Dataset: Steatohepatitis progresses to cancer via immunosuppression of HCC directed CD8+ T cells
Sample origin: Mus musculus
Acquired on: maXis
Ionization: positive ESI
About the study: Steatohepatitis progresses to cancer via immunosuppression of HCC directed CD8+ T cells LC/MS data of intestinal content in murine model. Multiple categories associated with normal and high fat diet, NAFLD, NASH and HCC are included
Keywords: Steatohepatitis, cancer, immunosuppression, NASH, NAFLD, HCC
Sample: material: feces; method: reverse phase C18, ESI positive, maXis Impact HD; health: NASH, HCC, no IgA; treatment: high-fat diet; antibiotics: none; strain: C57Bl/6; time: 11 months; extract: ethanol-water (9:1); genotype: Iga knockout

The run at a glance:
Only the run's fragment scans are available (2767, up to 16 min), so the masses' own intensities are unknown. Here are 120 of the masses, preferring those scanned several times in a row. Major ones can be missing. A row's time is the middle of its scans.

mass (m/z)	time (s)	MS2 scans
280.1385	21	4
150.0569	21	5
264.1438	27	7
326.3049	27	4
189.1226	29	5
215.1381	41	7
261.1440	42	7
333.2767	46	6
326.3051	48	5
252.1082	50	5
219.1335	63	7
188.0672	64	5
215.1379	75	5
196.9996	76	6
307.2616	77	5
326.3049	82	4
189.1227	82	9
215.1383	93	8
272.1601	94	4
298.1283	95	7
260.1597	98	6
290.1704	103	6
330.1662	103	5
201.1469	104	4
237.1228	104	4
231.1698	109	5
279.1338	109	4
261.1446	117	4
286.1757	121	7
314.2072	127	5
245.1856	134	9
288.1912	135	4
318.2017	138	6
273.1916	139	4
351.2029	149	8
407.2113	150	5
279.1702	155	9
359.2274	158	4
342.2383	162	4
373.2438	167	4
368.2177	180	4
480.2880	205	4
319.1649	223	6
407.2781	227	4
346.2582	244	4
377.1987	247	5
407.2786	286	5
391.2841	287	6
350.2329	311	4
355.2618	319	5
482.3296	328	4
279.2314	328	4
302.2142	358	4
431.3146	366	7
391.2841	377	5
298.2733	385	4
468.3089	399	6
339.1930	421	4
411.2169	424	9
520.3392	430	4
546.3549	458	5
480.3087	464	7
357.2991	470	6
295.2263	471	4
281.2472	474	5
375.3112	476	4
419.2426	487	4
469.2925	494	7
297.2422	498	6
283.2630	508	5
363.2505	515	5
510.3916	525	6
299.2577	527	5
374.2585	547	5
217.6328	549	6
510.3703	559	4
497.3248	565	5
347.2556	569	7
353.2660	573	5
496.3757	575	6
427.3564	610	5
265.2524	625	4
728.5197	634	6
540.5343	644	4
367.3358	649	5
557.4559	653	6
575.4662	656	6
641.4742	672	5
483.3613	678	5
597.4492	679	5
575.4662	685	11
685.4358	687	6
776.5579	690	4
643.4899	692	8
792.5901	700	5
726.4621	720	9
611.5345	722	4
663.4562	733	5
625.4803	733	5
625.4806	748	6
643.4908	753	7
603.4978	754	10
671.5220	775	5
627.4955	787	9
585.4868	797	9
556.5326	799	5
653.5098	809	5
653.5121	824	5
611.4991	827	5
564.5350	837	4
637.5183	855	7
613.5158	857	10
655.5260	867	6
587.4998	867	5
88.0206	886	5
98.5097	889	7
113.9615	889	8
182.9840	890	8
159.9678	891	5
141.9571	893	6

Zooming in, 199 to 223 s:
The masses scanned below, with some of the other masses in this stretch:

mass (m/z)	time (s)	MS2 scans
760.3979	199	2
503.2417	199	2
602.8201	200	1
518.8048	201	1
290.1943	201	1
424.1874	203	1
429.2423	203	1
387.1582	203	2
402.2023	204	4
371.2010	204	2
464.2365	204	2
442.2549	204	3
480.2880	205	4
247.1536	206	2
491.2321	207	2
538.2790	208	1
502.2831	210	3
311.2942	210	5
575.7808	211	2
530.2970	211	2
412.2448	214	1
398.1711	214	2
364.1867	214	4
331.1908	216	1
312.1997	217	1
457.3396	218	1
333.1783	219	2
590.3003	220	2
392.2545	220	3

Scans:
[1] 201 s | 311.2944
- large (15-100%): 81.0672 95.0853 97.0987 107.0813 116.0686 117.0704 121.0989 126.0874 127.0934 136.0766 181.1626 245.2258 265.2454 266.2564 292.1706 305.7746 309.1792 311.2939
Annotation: Ion formula probably C20H39O2+. Much of the strong signal is not assigned to this ion.

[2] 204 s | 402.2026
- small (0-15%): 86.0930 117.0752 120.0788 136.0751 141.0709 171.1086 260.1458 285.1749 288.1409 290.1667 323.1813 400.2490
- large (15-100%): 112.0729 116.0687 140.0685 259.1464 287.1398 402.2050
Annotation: Likely formula C21H27N3O5 ([M+H]+, ion C21H28N3O5+).
Structure candidates for C21H27N3O5 [M+H]+, most likely first: 0.23 CC(=O)N1CCCC1C(=O)NC(Cc1ccccc1)C(=O)N1CCCC1C(=O)O (in silico); 0.77 something else
Peak assignments: 116.0687 C5H10NO2+; 120.0788 C8H10N+; 136.0751 C8H10NO+; 140.0685 C7H10NO2+; 259.1464 C20H19+; 260.1458 C12H22NO5+; 287.1398 C19H17N3+•

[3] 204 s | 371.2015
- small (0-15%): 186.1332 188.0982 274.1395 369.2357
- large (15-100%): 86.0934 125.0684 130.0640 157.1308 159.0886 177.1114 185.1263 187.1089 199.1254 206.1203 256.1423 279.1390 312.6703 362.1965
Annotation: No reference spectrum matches. No formula scored well. Low-mass fragments fit 130.0640 C9H8N+.

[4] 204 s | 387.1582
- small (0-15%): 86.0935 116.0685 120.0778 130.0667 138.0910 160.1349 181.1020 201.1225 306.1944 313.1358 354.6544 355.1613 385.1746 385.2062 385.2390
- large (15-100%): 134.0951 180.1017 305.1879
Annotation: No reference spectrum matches. No formula scored well. Low-mass fragments fit 138.0910 C8H12NO+, 134.0951 C9H12N+.

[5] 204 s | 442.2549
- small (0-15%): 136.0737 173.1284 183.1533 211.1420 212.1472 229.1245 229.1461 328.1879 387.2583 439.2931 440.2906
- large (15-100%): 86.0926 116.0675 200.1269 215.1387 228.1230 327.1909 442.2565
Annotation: [M+H]+ of C21H35N3O7; a weak lead is COC(=O)CCC(=O)NC(CC(C)C)C(=O)NC(C(=O)N1CCCC1C(=O)O)C(C)C or something close to it.
Structure candidates for C21H35N3O7 [M+H]+, most likely first: 0.11 COC(=O)CCC(=O)NC(CC(C)C)C(=O)NC(C(=O)N1CCCC1C(=O)O)C(C)C; 0.03 CC(C)CC(NC(=O)CCCC(=O)O)C(=O)NC(C(=O)N1CCCC1C(=O)O)C(C)C (in silico); 0.86 something else
Peak assignments: 136.0737 C8H10NO+; 173.1284 C8H17N2O2+; 200.1269 C10H18NO3+; 211.1420 C11H19N2O2+; 215.1387 C10H19N2O3+; 228.1230 C11H18NO4+; 327.1909 C16H27N2O5+; 328.1879 C20H26NO3+; 442.2565 C21H36N3O7+ (precursor)

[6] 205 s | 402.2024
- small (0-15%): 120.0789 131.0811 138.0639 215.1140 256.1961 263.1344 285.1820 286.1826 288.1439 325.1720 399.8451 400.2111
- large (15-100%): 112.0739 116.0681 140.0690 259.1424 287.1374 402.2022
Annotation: Likely formula C21H27N3O5 ([M+H]+, ion C21H28N3O5+).
Structure candidates for C21H27N3O5 [M+H]+, most likely first: 0.23 CC(=O)N1CCCC1C(=O)NC(Cc1ccccc1)C(=O)N1CCCC1C(=O)O (in silico); 0.77 something else
Peak assignments: 112.0739 C6H10NO+; 120.0789 C8H10N+; 131.0811 C5H11N2O2+; 140.0690 C7H10NO2+; 259.1424 C15H19N2O2+; 285.1820 C19H25O2+; 287.1374 C16H19N2O3+; 325.1720 C16H25N2O5+ loss of C5H3N; 402.2022 C21H28N3O5+ (precursor)

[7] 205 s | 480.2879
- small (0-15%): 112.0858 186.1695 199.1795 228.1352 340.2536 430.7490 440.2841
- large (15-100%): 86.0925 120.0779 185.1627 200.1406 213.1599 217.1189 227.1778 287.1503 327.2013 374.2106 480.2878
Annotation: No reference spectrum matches. No formula scored well.

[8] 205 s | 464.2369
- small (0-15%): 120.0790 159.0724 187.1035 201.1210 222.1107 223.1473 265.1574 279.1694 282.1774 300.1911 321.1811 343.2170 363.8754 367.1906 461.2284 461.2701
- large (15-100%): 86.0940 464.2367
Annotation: Comes out with scan 5, and together they fit one molecule, C21H35N3O7, as [M+H]+ there and [M+Na]+ here. The ion is then C21H35N3NaO7+.
Peak assignments: 120.0790 C8H10N+; 159.0724 C4H12N2NaO3+; 187.1035 C6H16N2NaO3+; 222.1107 C12H16NO3+; 223.1473 C17H19+; 265.1574 C19H21O+; 343.2170 C15H32N2NaO5+; 464.2367 C21H35N3NaO7+ (precursor)

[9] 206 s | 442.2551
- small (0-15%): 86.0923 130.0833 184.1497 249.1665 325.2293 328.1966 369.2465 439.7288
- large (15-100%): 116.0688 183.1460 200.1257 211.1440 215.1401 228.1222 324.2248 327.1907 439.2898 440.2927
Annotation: [M+H]+ of C21H35N3O7; a weak lead is COC(=O)CCC(=O)NC(CC(C)C)C(=O)NC(C(=O)N1CCCC1C(=O)O)C(C)C or something close to it.
Structure candidates for C21H35N3O7 [M+H]+, most likely first: 0.11 COC(=O)CCC(=O)NC(CC(C)C)C(=O)NC(C(=O)N1CCCC1C(=O)O)C(C)C; 0.03 CC(C)CC(NC(=O)CCCC(=O)O)C(=O)NC(C(=O)N1CCCC1C(=O)O)C(C)C (in silico); 0.86 something else
Peak assignments: 116.0688 C5H10NO2+; 200.1257 C10H18NO3+; 211.1440 C11H19N2O2+; 228.1222 C11H18NO4+; 324.2248 C17H30N3O3+; 327.1907 C16H27N2O5+

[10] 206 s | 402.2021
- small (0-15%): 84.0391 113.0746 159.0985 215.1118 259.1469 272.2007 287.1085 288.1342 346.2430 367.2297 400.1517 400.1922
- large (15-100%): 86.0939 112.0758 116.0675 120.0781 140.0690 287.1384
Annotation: Likely formula C21H27N3O5 ([M+H]+, ion C21H28N3O5+).
Structure candidates for C21H27N3O5 [M+H]+, most likely first: 0.11 CC(=O)N1CCCC1C(=O)NC(Cc1ccccc1)C(=O)N1CCCC1C(=O)O (in silico); 0.89 something else
Peak assignments: 112.0758 C6H10NO+; 140.0690 C7H10NO2+; 259.1469 C20H19+; 272.2007 C18H26NO+; 287.1384 C16H19N2O3+

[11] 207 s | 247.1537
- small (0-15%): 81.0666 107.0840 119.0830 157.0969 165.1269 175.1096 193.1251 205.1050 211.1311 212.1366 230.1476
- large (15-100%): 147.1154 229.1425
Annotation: Likely formula C12H22O5 ([M+H]+, ion C12H23O5+).
Peak assignments: 147.1154 C11H15+; 165.1269 C11H17O+; 175.1096 C12H15O+; 211.1311 C12H19O3+ loss of 2 H2O; 229.1425 C12H21O4+ loss of H2O

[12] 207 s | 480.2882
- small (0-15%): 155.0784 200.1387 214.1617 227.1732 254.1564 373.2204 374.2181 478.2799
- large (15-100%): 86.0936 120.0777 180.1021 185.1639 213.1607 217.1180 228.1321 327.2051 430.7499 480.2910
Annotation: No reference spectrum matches. No formula scored well.

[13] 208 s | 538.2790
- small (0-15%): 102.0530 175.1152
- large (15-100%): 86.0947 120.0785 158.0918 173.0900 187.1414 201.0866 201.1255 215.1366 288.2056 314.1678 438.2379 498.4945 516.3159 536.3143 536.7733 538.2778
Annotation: Ion formula probably C26H45NNaO7S+. Another ion of the same compound would help confirm this.
Peak assignments: 86.0947 C5H12N+; 120.0785 C6H11NNa+; 158.0918 C9H13NNa+; 175.1152 C9H19OS+; 201.0866 C11H14NaO2+; 201.1255 C14H17O+; 538.2778 C26H45NNaO7S+ (precursor)

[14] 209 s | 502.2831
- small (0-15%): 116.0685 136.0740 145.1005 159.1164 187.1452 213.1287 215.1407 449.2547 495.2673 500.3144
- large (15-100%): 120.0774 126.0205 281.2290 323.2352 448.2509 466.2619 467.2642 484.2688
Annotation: Likely formula C25H43NO7S ([M+H]+, ion C25H44NO7S+).
Structure candidates for C25H43NO7S [M+H]+, most likely first: 0.14 CC(CC(=O)NCCS(=O)(=O)O)C1CCC2C3C(O)C(O)C4CC(O)CCC4(C)C3CCC12C (in silico); 0.06 CC(CC(=O)NCCS(=O)(=O)O)C1CCC2C3C(O)CC4CC(O)CCC4(C)C3CC(O)C12C; 0.80 something else
Peak assignments: 126.0205 C2H8NO3S+; 136.0740 C8H10NO+; 145.1005 C11H13+; 159.1164 C12H15+; 213.1287 C12H21OS+; 215.1407 C15H19O+; 281.2290 C18H33S+; 323.2352 C23H31O+; 448.2509 C25H38NO4S+ loss of 3 H2O; 466.2619 C25H40NO5S+ loss of 2 H2O; 484.2688 C25H42NO6S+ loss of H2O

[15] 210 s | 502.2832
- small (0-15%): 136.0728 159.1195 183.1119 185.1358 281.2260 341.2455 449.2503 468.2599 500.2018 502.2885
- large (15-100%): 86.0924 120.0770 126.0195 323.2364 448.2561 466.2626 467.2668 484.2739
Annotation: Likely formula C25H43NO7S ([M+H]+, ion C25H44NO7S+).
Structure candidates for C25H43NO7S [M+H]+, most likely first: 0.14 CC(CC(=O)NCCS(=O)(=O)O)C1CCC2C3C(O)C(O)C4CC(O)CCC4(C)C3CCC12C (in silico); 0.06 CC(CC(=O)NCCS(=O)(=O)O)C1CCC2C3C(O)CC4CC(O)CCC4(C)C3CC(O)C12C; 0.80 something else
Peak assignments: 159.1195 C9H19S+; 185.1358 C11H21S+; 281.2260 C18H33S+; 341.2455 C23H33O2+; 466.2626 C25H40NO5S+ loss of 2 H2O

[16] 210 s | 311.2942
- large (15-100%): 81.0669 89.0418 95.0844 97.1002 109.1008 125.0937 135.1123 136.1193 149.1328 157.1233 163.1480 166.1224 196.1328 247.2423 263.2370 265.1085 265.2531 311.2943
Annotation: The ion is C20H39O2+.

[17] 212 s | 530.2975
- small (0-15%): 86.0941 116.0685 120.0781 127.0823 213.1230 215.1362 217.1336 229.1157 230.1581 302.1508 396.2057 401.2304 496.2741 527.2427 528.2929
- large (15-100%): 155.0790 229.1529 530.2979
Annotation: Ion formula probably C27H40N5O6+. A better scan would help confirm this.
Peak assignments: 155.0790 C5H9N5O+•; 213.1230 C10H17N2O3+; 217.1336 C13H17N2O+; 229.1529 C11H21N2O3+; 396.2057 C26H26N3O+; 530.2979 C27H40N5O6+ (precursor)

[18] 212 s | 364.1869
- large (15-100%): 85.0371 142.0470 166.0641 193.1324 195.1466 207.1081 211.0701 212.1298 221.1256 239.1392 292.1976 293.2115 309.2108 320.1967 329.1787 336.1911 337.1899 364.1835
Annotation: Ion formula probably C18H26N3O5+. A better scan would help confirm this.
Peak assignments: 166.0641 C12H8N+; 193.1324 C11H17N2O+; 195.1466 C11H19N2O+; 211.0701 C9H11N2O4+; 212.1298 C14H16N2+•; 221.1256 C12H17N2O2+; 239.1392 C12H19N2O3+; 320.1967 C17H26N3O3+ loss of CO2; 336.1911 C17H26N3O4+ loss of CO; 364.1835 C18H26N3O5+ (precursor)

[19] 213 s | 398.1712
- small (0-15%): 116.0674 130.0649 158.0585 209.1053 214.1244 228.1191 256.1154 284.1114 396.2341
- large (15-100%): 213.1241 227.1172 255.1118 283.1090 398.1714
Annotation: Likely formula C21H23N3O5 ([M+H]+, ion C21H24N3O5+).
Structure candidates for C21H23N3O5 [M+H]+, most likely first: 0.21 O=C(Cc1c[nH]c2ccccc12)C(=O)N1CCCC1C(=O)N1CCCC1C(=O)O (in silico); 0.79 something else
Peak assignments: 130.0649 C9H8N+; 158.0585 C10H8NO+; 209.1053 C14H13N2+; 213.1241 C13H15N3+•; 227.1172 C14H15N2O+; 255.1118 C15H15N2O2+; 283.1090 C19H13N3+•; 398.1714 C21H24N3O5+ (precursor)

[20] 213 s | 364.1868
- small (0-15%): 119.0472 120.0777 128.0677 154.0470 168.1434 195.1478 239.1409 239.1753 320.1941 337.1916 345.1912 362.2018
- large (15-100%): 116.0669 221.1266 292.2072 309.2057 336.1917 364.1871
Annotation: The ion is C18H26N3O5+. A better scan would help confirm this.
Peak assignments: 195.1478 C11H19N2O+; 221.1266 C12H17N2O2+; 239.1409 C17H19O+; 239.1753 C13H23N2O2+; 320.1941 C17H26N3O3+ loss of CO2; 336.1917 C17H26N3O4+ loss of CO; 364.1871 C18H26N3O5+ (precursor)

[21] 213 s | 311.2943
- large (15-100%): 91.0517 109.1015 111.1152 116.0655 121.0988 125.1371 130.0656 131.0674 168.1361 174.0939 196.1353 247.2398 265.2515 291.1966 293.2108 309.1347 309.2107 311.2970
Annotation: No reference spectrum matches. No formula scored well. Losses from the precursor: C2H6O to 265.2515. Low-mass fragments fit 111.1152 C8H15+, 109.1015 C8H13+.

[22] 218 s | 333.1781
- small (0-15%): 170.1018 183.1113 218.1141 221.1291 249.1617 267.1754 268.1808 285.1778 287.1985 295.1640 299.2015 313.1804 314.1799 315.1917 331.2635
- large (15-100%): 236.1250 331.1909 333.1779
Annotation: Ion formula probably C16H26N2NaO4+.

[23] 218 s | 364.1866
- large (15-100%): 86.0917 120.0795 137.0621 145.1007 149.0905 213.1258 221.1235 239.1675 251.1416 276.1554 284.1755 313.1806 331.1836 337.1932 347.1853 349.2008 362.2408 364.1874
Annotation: The ion is C18H26N3O5+. A better scan would help confirm this.

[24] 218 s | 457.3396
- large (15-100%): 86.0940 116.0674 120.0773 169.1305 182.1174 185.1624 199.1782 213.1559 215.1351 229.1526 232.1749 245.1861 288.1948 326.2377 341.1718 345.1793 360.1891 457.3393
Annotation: Likely formula C23H44N4O5 ([M+H]+, ion C23H45N4O5+). A better scan would help confirm this.
Peak assignments: 182.1174 C10H16NO2+; 185.1624 C10H21N2O+; 199.1782 C11H23N2O+; 229.1526 C11H21N2O3+; 245.1861 C12H25N2O3+; 457.3393 C23H45N4O5+ (precursor)

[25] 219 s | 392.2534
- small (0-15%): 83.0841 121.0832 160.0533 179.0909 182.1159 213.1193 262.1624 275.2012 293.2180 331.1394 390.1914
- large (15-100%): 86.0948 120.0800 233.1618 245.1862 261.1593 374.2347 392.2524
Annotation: [M+H]+ of C21H33N3O4; a weak lead is Phe-Leu-Leu, CC(C)CC(NC(=O)C(CC(C)C)NC(=O)C(N)Cc1ccccc1)C(=O)O or something close to it. Likely class: Polypeptides.
Structure candidates for C21H33N3O4 [M+H]+, most likely first: 0.21 Phe-Leu-Leu, CC(C)CC(NC(=O)C(CC(C)C)NC(=O)C(N)Cc1ccccc1)C(=O)O; 0.09 Phe-Ile-Leu, CCC(C)C(NC(=O)C(N)Cc1ccccc1)C(=O)NC(CC(C)C)C(=O)O; 0.09 Phe-Leu-Ile, CCC(C)C(NC(=O)C(CC(C)C)NC(=O)C(N)Cc1ccccc1)C(=O)O; 0.04 Phe-Ile-Ile, CCC(C)C(NC(=O)C(NC(=O)C(N)Cc1ccccc1)C(C)CC)C(=O)O; 0.57 something else
Peak assignments: 83.0841 C6H11+; 86.0948 C5H12N+; 120.0800 C8H10N+; 182.1159 C10H16NO2+; 233.1618 C14H21N2O+; 245.1862 C12H25N2O3+; 261.1593 C15H21N2O2+; 392.2524 C21H34N3O4+ (precursor)

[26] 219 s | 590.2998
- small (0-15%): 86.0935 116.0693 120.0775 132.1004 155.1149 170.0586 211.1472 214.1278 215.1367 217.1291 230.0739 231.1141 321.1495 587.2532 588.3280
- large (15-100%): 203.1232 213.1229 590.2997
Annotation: Likely formula C29H43N5O6S ([M+H]+, ion C29H44N5O6S+). A better scan would help confirm this.
Structure candidates for C29H43N5O6S [M+H]+, most likely first: 0.18 CSCCC(NC(=O)C(N)C(C)C)C(=O)NC(Cc1ccccc1)C(=O)N1CCCC1C(=O)N1CCCC1C(=O)O (in silico); 0.82 something else
Peak assignments: 116.0693 C5H10NO2+; 132.1004 C6H14NO2+; 211.1472 C16H19+; 213.1229 C10H17N2O3+; 215.1367 C10H19N2O3+; 217.1291 C8H17N4O3+; 321.1495 C18H25O3S+; 590.2997 C29H44N5O6S+ (precursor)

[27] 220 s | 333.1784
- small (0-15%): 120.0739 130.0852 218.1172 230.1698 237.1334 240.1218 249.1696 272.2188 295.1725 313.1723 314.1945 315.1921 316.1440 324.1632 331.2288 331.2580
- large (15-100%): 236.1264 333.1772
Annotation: Ion formula probably C16H26N2NaO4+. A better scan would help confirm this.

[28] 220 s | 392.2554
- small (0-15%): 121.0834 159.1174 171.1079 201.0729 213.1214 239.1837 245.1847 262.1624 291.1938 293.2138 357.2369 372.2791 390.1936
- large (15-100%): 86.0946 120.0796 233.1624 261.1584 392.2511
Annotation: [M+H]+ of C21H33N3O4; a weak lead is Phe-Leu-Leu, CC(C)CC(NC(=O)C(CC(C)C)NC(=O)C(N)Cc1ccccc1)C(=O)O or something close to it.
Structure candidates for C21H33N3O4 [M+H]+, most likely first: 0.09 Phe-Leu-Leu, CC(C)CC(NC(=O)C(CC(C)C)NC(=O)C(N)Cc1ccccc1)C(=O)O; 0.03 Phe-Ile-Leu, CCC(C)C(NC(=O)C(N)Cc1ccccc1)C(=O)NC(CC(C)C)C(=O)O; 0.88 something else
Peak assignments: 86.0946 C5H12N+; 120.0796 C8H10N+; 213.1214 C10H17N2O3+; 233.1624 C14H21N2O+; 245.1847 C12H25N2O3+; 261.1584 C15H21N2O2+; 291.1938 C18H27O3+; 357.2369 C21H31N3O2+•; 392.2511 C21H34N3O4+ (precursor)

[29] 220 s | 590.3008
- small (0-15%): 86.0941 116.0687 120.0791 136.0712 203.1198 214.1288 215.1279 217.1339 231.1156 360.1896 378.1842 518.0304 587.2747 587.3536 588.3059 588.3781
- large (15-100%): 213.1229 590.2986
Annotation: Likely formula C29H43N5O6S ([M+H]+, ion C29H44N5O6S+). A better scan would help confirm this.
Structure candidates for C29H43N5O6S [M+H]+, most likely first: 0.16 CSCCC(NC(=O)C(N)C(C)C)C(=O)NC(Cc1ccccc1)C(=O)N1CCCC1C(=O)N1CCCC1C(=O)O (in silico); 0.84 something else
Peak assignments: 120.0791 C8H10N+; 136.0712 C3H10N3O3+; 203.1198 C9H19N2OS+; 213.1229 C10H17N2O3+; 590.2986 C29H44N5O6S+ (precursor)

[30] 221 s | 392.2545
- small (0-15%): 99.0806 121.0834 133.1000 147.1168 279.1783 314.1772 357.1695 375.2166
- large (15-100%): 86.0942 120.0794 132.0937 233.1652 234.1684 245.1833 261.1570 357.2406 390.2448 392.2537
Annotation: [M+H]+ of C21H33N3O4; a weak lead is Phe-Leu-Leu, CC(C)CC(NC(=O)C(CC(C)C)NC(=O)C(N)Cc1ccccc1)C(=O)O or something close to it. Likely class: Polypeptides.
Structure candidates for C21H33N3O4 [M+H]+, most likely first: 0.08 Phe-Leu-Leu, CC(C)CC(NC(=O)C(CC(C)C)NC(=O)C(N)Cc1ccccc1)C(=O)O; 0.05 Phe-Ile-Leu, CCC(C)C(NC(=O)C(N)Cc1ccccc1)C(=O)NC(CC(C)C)C(=O)O; 0.03 Phe-Leu-Ile, CCC(C)C(NC(=O)C(CC(C)C)NC(=O)C(N)Cc1ccccc1)C(=O)O; 0.84 something else
Peak assignments: 99.0806 C6H11O+; 120.0794 C8H10N+; 132.0937 C10H12+•; 133.1000 C10H13+; 147.1168 C11H15+; 233.1652 C14H21N2O+; 245.1833 C12H25N2O3+; 261.1570 C15H21N2O2+; 357.2406 C21H31N3O2+•; 392.2537 C21H34N3O4+ (precursor)

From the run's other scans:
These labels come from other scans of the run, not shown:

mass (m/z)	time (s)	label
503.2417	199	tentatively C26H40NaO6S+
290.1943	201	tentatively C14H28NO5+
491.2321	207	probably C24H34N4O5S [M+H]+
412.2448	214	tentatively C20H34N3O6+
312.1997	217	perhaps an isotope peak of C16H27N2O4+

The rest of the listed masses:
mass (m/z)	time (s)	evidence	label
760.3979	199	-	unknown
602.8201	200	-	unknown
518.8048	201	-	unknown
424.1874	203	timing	probably [M+Na]+ of the molecule that gives 402.2023 (C21H27N3O5)
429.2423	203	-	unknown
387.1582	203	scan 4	unknown
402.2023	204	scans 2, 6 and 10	probably C21H27N3O5 [M+H]+
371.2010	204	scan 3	unknown
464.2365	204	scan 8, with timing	probably [M+Na]+ of the molecule that gives 442.2549 (C21H35N3O7)
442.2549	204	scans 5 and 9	tentatively COC(=O)CCC(=O)NC(CC(C)C)C(=O)NC(C(=O)N1CCCC1C(=O)O)C(C)C or an isomer, C21H35N3O7 [M+H]+
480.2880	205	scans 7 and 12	unknown
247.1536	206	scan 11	probably C12H22O5 [M+H]+
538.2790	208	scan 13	tentatively C26H45NNaO7S+
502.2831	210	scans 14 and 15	probably C25H43NO7S [M+H]+
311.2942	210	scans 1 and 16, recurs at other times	tentatively C20H39O2+ (the spectrum may be mixed) (perhaps background, or a peak's tail)
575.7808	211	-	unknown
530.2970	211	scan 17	tentatively C27H40N5O6+
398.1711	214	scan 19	probably C21H23N3O5 [M+H]+
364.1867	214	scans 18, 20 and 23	tentatively C18H26N3O5+
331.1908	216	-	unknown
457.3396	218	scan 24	probably C23H44N4O5 [M+H]+
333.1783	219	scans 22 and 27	tentatively C16H26N2NaO4+
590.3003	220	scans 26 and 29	probably C29H43N5O6S [M+H]+
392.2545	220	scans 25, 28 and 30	tentatively Phe-Leu-Leu or an isomer, C21H33N3O4 [M+H]+

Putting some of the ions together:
- At 204 s, 2 masses probably come from one molecule, C21H27N3O5: 402.2023 [M+H]+ and 424.1874 [M+Na]+.
- At 204 s, 2 masses probably come from one molecule, tentatively COC(=O)CCC(=O)NC(CC(C)C)C(=O)NC(C(=O)N1CCCC1C(=O)O)C(C)C or an isomer (C21H35N3O7): 442.2549 [M+H]+ and 464.2365 [M+Na]+.